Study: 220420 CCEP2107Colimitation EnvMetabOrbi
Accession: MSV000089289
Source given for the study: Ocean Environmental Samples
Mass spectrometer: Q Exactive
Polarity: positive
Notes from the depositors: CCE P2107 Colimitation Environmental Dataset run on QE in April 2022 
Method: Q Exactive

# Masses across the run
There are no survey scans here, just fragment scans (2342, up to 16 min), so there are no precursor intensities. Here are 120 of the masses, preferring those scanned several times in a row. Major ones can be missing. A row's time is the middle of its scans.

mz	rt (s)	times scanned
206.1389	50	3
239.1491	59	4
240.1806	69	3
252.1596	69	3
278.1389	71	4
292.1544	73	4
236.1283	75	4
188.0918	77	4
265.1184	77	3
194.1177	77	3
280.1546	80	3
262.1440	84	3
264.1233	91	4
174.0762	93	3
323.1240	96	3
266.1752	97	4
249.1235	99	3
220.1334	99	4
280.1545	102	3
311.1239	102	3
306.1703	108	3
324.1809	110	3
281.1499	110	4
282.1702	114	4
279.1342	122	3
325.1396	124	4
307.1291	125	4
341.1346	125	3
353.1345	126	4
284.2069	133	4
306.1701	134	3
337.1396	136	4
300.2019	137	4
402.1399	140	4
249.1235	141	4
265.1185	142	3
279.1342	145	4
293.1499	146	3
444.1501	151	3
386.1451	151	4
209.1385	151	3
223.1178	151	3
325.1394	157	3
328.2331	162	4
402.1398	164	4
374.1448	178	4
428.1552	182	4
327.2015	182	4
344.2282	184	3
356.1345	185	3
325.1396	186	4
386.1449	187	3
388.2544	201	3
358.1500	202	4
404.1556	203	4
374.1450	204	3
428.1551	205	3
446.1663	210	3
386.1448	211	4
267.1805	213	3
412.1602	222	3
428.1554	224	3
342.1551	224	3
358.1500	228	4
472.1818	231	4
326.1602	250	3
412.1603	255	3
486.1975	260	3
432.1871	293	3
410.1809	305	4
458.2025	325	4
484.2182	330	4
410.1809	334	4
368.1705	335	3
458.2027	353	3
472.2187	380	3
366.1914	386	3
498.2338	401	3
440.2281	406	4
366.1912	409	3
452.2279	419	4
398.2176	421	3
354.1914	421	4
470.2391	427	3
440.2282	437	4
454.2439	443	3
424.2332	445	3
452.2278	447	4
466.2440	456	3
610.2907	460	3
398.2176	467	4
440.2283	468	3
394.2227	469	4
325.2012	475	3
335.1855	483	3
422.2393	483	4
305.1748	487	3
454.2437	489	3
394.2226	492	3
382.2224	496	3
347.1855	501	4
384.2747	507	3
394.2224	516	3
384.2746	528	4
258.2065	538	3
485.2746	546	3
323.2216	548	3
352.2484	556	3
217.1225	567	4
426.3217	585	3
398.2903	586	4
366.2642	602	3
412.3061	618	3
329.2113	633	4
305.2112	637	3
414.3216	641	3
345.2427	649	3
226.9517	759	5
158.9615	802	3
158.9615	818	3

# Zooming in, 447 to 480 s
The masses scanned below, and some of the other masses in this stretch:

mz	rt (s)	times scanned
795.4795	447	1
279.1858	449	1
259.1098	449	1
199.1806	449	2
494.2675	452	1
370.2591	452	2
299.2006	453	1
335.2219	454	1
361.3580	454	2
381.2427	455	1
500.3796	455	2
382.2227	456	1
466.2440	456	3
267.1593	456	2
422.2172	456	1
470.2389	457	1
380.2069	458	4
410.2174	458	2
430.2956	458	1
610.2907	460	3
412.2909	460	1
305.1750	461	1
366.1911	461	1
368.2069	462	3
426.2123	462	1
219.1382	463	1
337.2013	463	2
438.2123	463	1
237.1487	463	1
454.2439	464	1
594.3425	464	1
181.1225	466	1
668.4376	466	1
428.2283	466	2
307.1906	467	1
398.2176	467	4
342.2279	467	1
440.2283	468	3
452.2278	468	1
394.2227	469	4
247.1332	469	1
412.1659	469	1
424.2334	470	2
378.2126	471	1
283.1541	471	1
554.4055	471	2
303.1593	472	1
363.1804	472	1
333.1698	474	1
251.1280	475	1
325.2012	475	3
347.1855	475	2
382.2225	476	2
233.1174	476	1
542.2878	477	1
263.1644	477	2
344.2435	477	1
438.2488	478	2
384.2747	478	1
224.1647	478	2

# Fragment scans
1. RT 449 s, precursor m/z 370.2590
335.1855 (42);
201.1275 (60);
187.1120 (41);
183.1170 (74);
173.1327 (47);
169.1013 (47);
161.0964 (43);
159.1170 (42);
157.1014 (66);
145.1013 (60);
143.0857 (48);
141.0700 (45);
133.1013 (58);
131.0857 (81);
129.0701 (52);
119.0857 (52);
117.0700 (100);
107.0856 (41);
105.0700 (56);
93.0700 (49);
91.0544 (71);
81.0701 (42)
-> Peaks explained: 183.1170 C14H15+, 131.0857 C10H11+, 117.0700 C9H9+. C20H36NO5+; most likely C20H32O5 as [M+NH4]+. No structure assigned. Estimated probability 0.98.

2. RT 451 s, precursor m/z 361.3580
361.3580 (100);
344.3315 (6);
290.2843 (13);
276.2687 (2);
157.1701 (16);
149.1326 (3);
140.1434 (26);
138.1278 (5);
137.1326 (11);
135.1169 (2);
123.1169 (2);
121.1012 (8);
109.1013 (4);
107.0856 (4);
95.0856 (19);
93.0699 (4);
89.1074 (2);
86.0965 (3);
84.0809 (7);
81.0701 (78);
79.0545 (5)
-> Assigned product ions: 140.1434 C9H18N+, 81.0701 C6H9+. C24H45N2+; most likely C24H44N2 as [M+H]+. No structure assigned. Estimated probability 0.97.
Chance of each structure for C24H44N2 [M+H]+: CC(C)=CCCC(C)=CCCC(C)=CCN(CC=C(C)C)CCCCN (in silico): 0.21; not listed: 0.79

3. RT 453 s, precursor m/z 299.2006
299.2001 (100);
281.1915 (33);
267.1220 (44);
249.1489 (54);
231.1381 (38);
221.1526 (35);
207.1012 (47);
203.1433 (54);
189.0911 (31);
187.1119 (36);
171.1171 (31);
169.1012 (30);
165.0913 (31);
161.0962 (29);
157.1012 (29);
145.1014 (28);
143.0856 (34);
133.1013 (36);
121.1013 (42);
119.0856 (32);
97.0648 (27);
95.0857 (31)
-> Peaks explained: 203.1433 C14H19O+, 121.1013 C9H13+. Ion formula C20H27O2+; adduct and structure open. Estimated probability 1.00.

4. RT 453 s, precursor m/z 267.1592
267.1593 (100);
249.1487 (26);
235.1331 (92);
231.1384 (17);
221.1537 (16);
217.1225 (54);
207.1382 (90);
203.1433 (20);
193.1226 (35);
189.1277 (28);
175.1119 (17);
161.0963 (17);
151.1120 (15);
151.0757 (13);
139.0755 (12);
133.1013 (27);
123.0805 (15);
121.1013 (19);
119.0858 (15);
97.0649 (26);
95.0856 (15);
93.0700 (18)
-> Fragment formulas: 235.1331 C14H19O3+, 217.1225 C14H17O2+, 207.1382 C13H19O2+, 193.1226 C12H17O2+, 189.1277 C13H17O+, 133.1013 C10H13+. Ion formula C15H23O4+; adduct and structure open. Estimated probability 1.00.

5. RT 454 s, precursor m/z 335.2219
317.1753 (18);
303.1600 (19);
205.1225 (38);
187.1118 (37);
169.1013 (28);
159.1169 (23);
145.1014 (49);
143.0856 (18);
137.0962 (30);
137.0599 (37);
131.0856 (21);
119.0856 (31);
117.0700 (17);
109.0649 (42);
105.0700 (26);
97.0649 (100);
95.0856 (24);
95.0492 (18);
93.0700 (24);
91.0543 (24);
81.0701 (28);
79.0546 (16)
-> Assigned ions: 145.1014 C11H13+, 109.0649 C7H9O+, 97.0649 C6H9O+. C20H31O4+; most likely C20H30O4 as [M+H]+. No structure assigned. Estimated probability 0.85.

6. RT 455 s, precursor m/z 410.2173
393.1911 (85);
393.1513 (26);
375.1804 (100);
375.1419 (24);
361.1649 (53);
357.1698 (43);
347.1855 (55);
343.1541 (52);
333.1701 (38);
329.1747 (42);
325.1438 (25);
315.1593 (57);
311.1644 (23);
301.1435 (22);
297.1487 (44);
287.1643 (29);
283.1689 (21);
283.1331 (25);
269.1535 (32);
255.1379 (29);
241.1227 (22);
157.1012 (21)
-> Peaks explained: 393.1911 C21H29O7+, 375.1804 C21H27O6+, 347.1855 C20H27O5+, 315.1593 C19H23O4+. C21H32NO7+; most likely C21H28O7 as [M+NH4]+. No structure assigned. Estimated probability 0.95.

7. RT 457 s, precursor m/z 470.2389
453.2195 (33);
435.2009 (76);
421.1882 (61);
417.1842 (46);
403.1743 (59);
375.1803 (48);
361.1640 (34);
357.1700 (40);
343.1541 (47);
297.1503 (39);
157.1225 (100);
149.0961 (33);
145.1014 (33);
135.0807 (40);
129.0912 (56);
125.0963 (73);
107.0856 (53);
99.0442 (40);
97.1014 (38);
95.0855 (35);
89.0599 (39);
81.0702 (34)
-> Peaks explained: 435.2009 C23H31O8+, 157.1225 C9H17O2+, 129.0912 C7H13O2+, 125.0963 C8H13O+. C23H36NO9+; most likely C23H32O9 as [M+NH4]+. No structure assigned. Estimated probability 0.97.

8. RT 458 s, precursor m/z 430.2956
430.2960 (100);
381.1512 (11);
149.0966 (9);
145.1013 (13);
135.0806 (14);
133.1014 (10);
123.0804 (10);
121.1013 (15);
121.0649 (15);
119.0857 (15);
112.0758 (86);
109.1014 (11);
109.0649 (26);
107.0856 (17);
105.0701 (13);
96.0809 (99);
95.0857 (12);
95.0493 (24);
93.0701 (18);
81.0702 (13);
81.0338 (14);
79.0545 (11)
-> Ion formula C26H40NO4+; adduct and structure open. Estimated probability 1.00.

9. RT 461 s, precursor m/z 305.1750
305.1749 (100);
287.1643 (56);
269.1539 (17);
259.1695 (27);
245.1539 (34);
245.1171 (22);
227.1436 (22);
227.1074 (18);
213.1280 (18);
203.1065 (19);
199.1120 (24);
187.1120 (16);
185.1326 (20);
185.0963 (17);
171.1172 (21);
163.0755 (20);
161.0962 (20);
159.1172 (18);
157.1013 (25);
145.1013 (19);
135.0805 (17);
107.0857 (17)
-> Fragment formulas: 287.1643 C18H23O3+, 259.1695 C17H23O2+, 245.1539 C16H21O2+, 157.1013 C12H13+. Ion formula C18H25O4+; adduct and structure open. Estimated probability 1.00.

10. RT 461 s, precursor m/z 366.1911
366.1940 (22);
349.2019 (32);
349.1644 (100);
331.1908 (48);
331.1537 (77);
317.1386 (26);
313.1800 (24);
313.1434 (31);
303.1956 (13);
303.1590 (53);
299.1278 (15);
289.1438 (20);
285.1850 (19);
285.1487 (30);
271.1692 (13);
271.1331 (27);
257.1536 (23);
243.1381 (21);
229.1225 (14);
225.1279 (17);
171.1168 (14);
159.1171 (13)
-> Fragment formulas: 349.1644 C19H25O6+, 331.1537 C19H23O5+, 313.1434 C19H21O4+, 303.1590 C18H23O4+, 285.1487 C18H21O3+, 271.1331 C17H19O3+. C19H28NO6+; most likely C19H24O6 as [M+NH4]+. No structure assigned. Estimated probability 0.97.

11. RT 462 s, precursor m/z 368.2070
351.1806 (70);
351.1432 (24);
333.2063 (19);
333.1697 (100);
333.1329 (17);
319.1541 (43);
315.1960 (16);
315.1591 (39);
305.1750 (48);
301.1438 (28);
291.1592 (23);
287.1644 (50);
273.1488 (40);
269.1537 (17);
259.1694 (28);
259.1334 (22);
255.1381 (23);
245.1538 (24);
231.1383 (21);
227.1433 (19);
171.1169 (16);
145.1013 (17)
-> Assigned product ions: 351.1806 C19H27O6+, 333.1697 C19H25O5+, 287.1644 C18H23O3+. C19H30NO6+; most likely C19H26O6 as [M+NH4]+. No structure assigned. Estimated probability 0.97.

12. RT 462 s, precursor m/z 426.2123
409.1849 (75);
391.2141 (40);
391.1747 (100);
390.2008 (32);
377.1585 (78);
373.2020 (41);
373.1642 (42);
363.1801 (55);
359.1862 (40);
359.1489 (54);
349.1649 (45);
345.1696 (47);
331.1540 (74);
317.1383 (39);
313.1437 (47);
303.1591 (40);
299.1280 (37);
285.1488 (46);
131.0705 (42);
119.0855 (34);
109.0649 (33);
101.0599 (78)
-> Assigned ions: 409.1849 C21H29O8+, 391.1747 C21H27O7+, 101.0599 C5H9O2+. C21H32NO8+; most likely C21H28O8 as [M+NH4]+. No structure assigned. Estimated probability 0.96.

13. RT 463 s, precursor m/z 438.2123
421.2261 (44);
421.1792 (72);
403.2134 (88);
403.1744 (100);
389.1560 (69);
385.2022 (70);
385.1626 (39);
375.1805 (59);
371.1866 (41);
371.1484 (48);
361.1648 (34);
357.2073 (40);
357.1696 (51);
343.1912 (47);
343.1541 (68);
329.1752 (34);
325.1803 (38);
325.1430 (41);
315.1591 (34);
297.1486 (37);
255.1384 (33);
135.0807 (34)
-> Assigned ions: 403.1744 C22H27O7+, 375.1805 C21H27O6+, 343.1541 C20H23O5+. C22H32NO8+; most likely C22H28O8 as [M+NH4]+. No structure assigned. Estimated probability 0.92.

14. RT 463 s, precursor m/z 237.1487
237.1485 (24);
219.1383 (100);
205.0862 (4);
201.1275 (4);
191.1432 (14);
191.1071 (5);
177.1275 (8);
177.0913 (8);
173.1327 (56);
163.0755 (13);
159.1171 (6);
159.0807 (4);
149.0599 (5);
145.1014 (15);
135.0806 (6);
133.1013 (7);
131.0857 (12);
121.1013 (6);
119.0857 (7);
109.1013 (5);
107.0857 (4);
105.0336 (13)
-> Fragments: 219.1383 C14H19O2+, 173.1327 C13H17+. C14H21O3+; most likely C14H20O3 as [M+H]+. No structure assigned. Estimated probability 0.96.

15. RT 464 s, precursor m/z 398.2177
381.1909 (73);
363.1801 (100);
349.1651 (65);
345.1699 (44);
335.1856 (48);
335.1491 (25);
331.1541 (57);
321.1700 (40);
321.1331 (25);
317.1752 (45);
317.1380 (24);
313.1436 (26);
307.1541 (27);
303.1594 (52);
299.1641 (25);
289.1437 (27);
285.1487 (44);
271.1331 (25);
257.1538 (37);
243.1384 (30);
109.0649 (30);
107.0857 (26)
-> C20H32NO7+; most likely C20H28O7 as [M+NH4]+. No structure assigned. Estimated probability 0.97.

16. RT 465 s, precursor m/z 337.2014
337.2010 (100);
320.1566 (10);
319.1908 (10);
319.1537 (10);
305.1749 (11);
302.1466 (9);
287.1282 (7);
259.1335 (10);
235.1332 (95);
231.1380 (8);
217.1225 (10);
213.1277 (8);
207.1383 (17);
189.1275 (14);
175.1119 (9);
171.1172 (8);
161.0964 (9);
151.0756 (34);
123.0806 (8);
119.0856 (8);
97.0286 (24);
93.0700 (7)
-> Fragments: 235.1332 C14H19O3+, 151.0756 C9H11O2+. Ion formula C19H29O5+; adduct and structure open. Estimated probability 0.99.

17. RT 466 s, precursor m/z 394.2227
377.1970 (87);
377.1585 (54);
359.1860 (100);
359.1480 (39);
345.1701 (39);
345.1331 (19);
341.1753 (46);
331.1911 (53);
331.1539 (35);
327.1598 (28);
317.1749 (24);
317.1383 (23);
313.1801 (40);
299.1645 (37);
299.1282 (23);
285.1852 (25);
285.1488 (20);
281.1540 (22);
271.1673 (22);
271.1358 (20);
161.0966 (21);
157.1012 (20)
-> Peaks explained: 377.1970 C21H29O6+, 359.1860 C21H27O5+, 341.1753 C21H25O4+, 331.1911 C20H27O4+. C21H32NO6+; most likely C21H28O6 as [M+NH4]+. No structure assigned. Estimated probability 0.99.

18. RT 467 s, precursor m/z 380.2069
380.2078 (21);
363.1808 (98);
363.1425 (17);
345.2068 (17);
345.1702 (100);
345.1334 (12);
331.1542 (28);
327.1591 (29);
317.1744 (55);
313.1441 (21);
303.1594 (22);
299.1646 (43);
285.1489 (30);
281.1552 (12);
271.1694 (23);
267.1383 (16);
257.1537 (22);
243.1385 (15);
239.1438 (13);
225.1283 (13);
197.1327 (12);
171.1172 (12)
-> Assigned product ions: 363.1808 C20H27O6+, 345.1702 C20H25O5+. C20H30NO6+; most likely C20H26O6 as [M+NH4]+. No structure assigned. Estimated probability 0.97.

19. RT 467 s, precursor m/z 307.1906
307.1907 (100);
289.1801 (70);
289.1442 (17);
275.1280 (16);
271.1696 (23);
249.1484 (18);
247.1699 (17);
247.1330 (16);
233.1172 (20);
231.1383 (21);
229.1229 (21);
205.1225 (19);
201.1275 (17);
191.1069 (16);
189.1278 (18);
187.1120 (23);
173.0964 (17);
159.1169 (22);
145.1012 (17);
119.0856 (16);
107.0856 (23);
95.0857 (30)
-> Assigned product ions: 289.1801 C18H25O3+, 271.1696 C18H23O2+, 187.1120 C13H15O+, 159.1169 C12H15+, 107.0856 C8H11+, 95.0857 C7H11+. Ion formula C18H27O4+; adduct and structure open. Estimated probability 0.99.

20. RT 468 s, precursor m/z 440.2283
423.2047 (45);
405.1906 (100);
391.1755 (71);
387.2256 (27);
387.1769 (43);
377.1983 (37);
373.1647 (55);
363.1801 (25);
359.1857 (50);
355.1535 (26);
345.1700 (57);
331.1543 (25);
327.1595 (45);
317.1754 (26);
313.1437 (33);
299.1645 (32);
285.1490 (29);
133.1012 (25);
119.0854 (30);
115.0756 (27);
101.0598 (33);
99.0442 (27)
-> Assigned ions: 405.1906 C22H29O7+, 391.1755 C21H27O7+, 345.1700 C20H25O5+. Ion formula C22H34NO8+; adduct and structure open. Estimated probability 1.00.

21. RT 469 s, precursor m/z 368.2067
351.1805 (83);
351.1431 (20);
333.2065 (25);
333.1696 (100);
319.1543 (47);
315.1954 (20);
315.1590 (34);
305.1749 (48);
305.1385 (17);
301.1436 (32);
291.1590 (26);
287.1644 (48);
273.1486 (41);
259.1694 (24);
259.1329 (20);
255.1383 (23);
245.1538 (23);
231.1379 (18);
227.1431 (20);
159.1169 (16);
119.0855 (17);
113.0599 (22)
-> C19H30NO6+; most likely C19H26O6 as [M+NH4]+. No structure assigned. Estimated probability 0.96.

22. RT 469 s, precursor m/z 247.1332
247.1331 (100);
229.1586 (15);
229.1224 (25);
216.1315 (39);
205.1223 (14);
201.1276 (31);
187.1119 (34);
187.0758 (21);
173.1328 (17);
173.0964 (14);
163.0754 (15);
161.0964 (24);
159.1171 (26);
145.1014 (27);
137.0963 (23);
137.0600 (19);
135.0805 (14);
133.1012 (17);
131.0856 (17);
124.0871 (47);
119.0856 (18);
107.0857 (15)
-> Losses from the precursor: H2O to 229.1224, CH2O2 to 201.1276, C2H4O2 to 187.1119, C2H2O3 to 173.1328. Fragment formulas: 201.1276 C14H17O+, 187.1119 C13H15O+. Ion formula C15H19O3+; adduct and structure open. Estimated probability 1.00.
Chance of each structure for C15H22O5 [M+H-2H2O]+: artemisinin, CC1CCC2C(C)C(=O)OC3OC4(C)CCC1C32OO4: 0.16; not listed: 0.84

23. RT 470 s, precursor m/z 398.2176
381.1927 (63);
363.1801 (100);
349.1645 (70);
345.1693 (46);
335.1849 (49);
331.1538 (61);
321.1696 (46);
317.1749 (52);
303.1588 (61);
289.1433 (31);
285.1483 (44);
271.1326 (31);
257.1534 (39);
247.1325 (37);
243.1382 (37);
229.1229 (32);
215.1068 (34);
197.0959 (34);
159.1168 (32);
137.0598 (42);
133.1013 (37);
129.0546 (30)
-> Peaks explained: 363.1801 C20H27O6+, 349.1645 C19H25O6+. C20H32NO7+; most likely C20H28O7 as [M+NH4]+. No structure assigned. Estimated probability 0.96.

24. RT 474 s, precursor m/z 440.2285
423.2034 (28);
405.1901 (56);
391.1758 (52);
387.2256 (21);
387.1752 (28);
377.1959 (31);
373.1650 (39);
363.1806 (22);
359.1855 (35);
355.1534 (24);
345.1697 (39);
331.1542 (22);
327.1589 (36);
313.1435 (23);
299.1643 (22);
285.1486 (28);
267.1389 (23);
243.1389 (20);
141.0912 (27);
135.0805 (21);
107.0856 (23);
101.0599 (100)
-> Assigned ions: 405.1901 C22H29O7+, 391.1758 C21H27O7+, 373.1650 C21H25O6+, 345.1697 C20H25O5+, 327.1589 C20H23O4+, 101.0599 C5H9O2+. Ion formula C22H34NO8+; adduct and structure open. Estimated probability 1.00.

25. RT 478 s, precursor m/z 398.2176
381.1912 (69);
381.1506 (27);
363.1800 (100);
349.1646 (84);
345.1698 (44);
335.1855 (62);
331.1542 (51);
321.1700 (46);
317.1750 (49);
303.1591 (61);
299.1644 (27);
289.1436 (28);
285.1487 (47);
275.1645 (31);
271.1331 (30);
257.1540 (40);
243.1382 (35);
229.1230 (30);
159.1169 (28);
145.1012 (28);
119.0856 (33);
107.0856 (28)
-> Fragments: 381.1912 C20H29O7+, 363.1800 C20H27O6+, 349.1646 C19H25O6+, 335.1855 C19H27O5+. C20H32NO7+; most likely C20H28O7 as [M+NH4]+. No structure assigned. Estimated probability 0.98.

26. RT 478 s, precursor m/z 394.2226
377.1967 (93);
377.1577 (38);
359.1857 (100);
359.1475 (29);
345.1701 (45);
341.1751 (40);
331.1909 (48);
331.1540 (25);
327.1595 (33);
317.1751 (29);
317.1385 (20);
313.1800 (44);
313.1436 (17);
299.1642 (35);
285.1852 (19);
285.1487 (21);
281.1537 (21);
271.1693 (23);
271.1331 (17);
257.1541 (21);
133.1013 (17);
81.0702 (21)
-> Fragments: 377.1967 C21H29O6+, 359.1857 C21H27O5+, 345.1701 C20H25O5+, 331.1909 C20H27O4+. Ion formula C21H32NO6+; adduct and structure open. Estimated probability 1.00.

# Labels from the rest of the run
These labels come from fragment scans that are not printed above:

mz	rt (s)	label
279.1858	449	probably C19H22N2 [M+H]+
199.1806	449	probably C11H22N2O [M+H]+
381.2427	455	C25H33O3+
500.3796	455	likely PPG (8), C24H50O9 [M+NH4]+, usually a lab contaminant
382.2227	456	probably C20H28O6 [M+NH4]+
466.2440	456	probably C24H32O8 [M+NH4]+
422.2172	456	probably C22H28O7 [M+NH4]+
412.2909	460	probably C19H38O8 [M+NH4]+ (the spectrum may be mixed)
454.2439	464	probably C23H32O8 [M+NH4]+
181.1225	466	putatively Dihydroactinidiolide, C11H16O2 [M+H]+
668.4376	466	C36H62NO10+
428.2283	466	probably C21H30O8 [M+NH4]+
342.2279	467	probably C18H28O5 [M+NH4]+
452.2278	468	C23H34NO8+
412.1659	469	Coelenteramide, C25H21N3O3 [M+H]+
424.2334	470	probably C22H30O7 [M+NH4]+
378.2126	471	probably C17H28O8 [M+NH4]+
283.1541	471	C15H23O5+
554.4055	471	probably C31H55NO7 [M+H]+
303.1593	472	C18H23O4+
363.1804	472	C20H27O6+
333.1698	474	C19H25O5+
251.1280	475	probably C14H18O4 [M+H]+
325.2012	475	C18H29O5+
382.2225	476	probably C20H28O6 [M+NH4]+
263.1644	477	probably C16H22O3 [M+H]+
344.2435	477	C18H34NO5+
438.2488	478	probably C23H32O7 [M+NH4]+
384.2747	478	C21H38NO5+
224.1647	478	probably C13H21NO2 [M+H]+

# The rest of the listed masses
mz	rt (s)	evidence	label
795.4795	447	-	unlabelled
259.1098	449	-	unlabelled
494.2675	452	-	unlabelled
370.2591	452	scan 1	probably C20H32O5 [M+NH4]+
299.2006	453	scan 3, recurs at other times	C20H27O2+ (perhaps background, or a peak's tail)
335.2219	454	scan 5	probably C20H30O4 [M+H]+
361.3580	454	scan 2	probably C24H44N2 [M+H]+
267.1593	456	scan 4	C15H23O4+
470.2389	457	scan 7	probably C23H32O9 [M+NH4]+
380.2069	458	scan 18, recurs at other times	probably C20H26O6 [M+NH4]+ (perhaps background, or a peak's tail)
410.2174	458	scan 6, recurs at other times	probably C21H28O7 [M+NH4]+ (perhaps background, or a peak's tail)
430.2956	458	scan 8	C26H40NO4+
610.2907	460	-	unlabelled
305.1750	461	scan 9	C18H25O4+
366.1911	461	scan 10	probably C19H24O6 [M+NH4]+
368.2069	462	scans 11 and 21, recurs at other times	probably C19H26O6 [M+NH4]+ (perhaps background, or a peak's tail)
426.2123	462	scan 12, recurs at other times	probably C21H28O8 [M+NH4]+ (perhaps background, or a peak's tail)
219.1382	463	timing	probably [M+H-H2O]+ of the molecule that gives 237.1487 (C14H20O3)
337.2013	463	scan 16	C19H29O5+
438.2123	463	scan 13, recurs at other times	probably C22H28O8 [M+NH4]+ (perhaps background, or a peak's tail)
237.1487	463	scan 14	probably C14H20O3 [M+H]+
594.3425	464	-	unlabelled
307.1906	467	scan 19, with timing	probably [M+H-H2O]+ of the molecule that gives 342.2279 (C18H28O5)
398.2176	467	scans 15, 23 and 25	probably C20H28O7 [M+NH4]+
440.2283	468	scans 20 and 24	C22H34NO8+
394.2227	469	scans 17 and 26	probably C21H28O6 [M+NH4]+
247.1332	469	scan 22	C15H19O3+
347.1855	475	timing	probably [M+H-H2O]+ of the molecule that gives 382.2225 (C20H28O6)
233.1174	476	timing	probably [M+H-H2O]+ of the molecule that gives 251.1280 (C14H18O4)
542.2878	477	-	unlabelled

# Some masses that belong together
- At 463 s, 2 masses probably come from one molecule, C14H20O3: 237.1487 [M+H]+ and 219.1382 [M+H-H2O]+.
- At 467 s, 2 masses probably come from one molecule, C18H28O5: 342.2279 [M+NH4]+ and 307.1906 [M+H-H2O]+.
- At 475 s, 2 masses probably come from one molecule, C14H18O4: 251.1280 [M+H]+ and 233.1174 [M+H-H2O]+.
- At 476 s, 2 masses probably come from one molecule, C20H28O6: 382.2225 [M+NH4]+ and 347.1855 [M+H-H2O]+.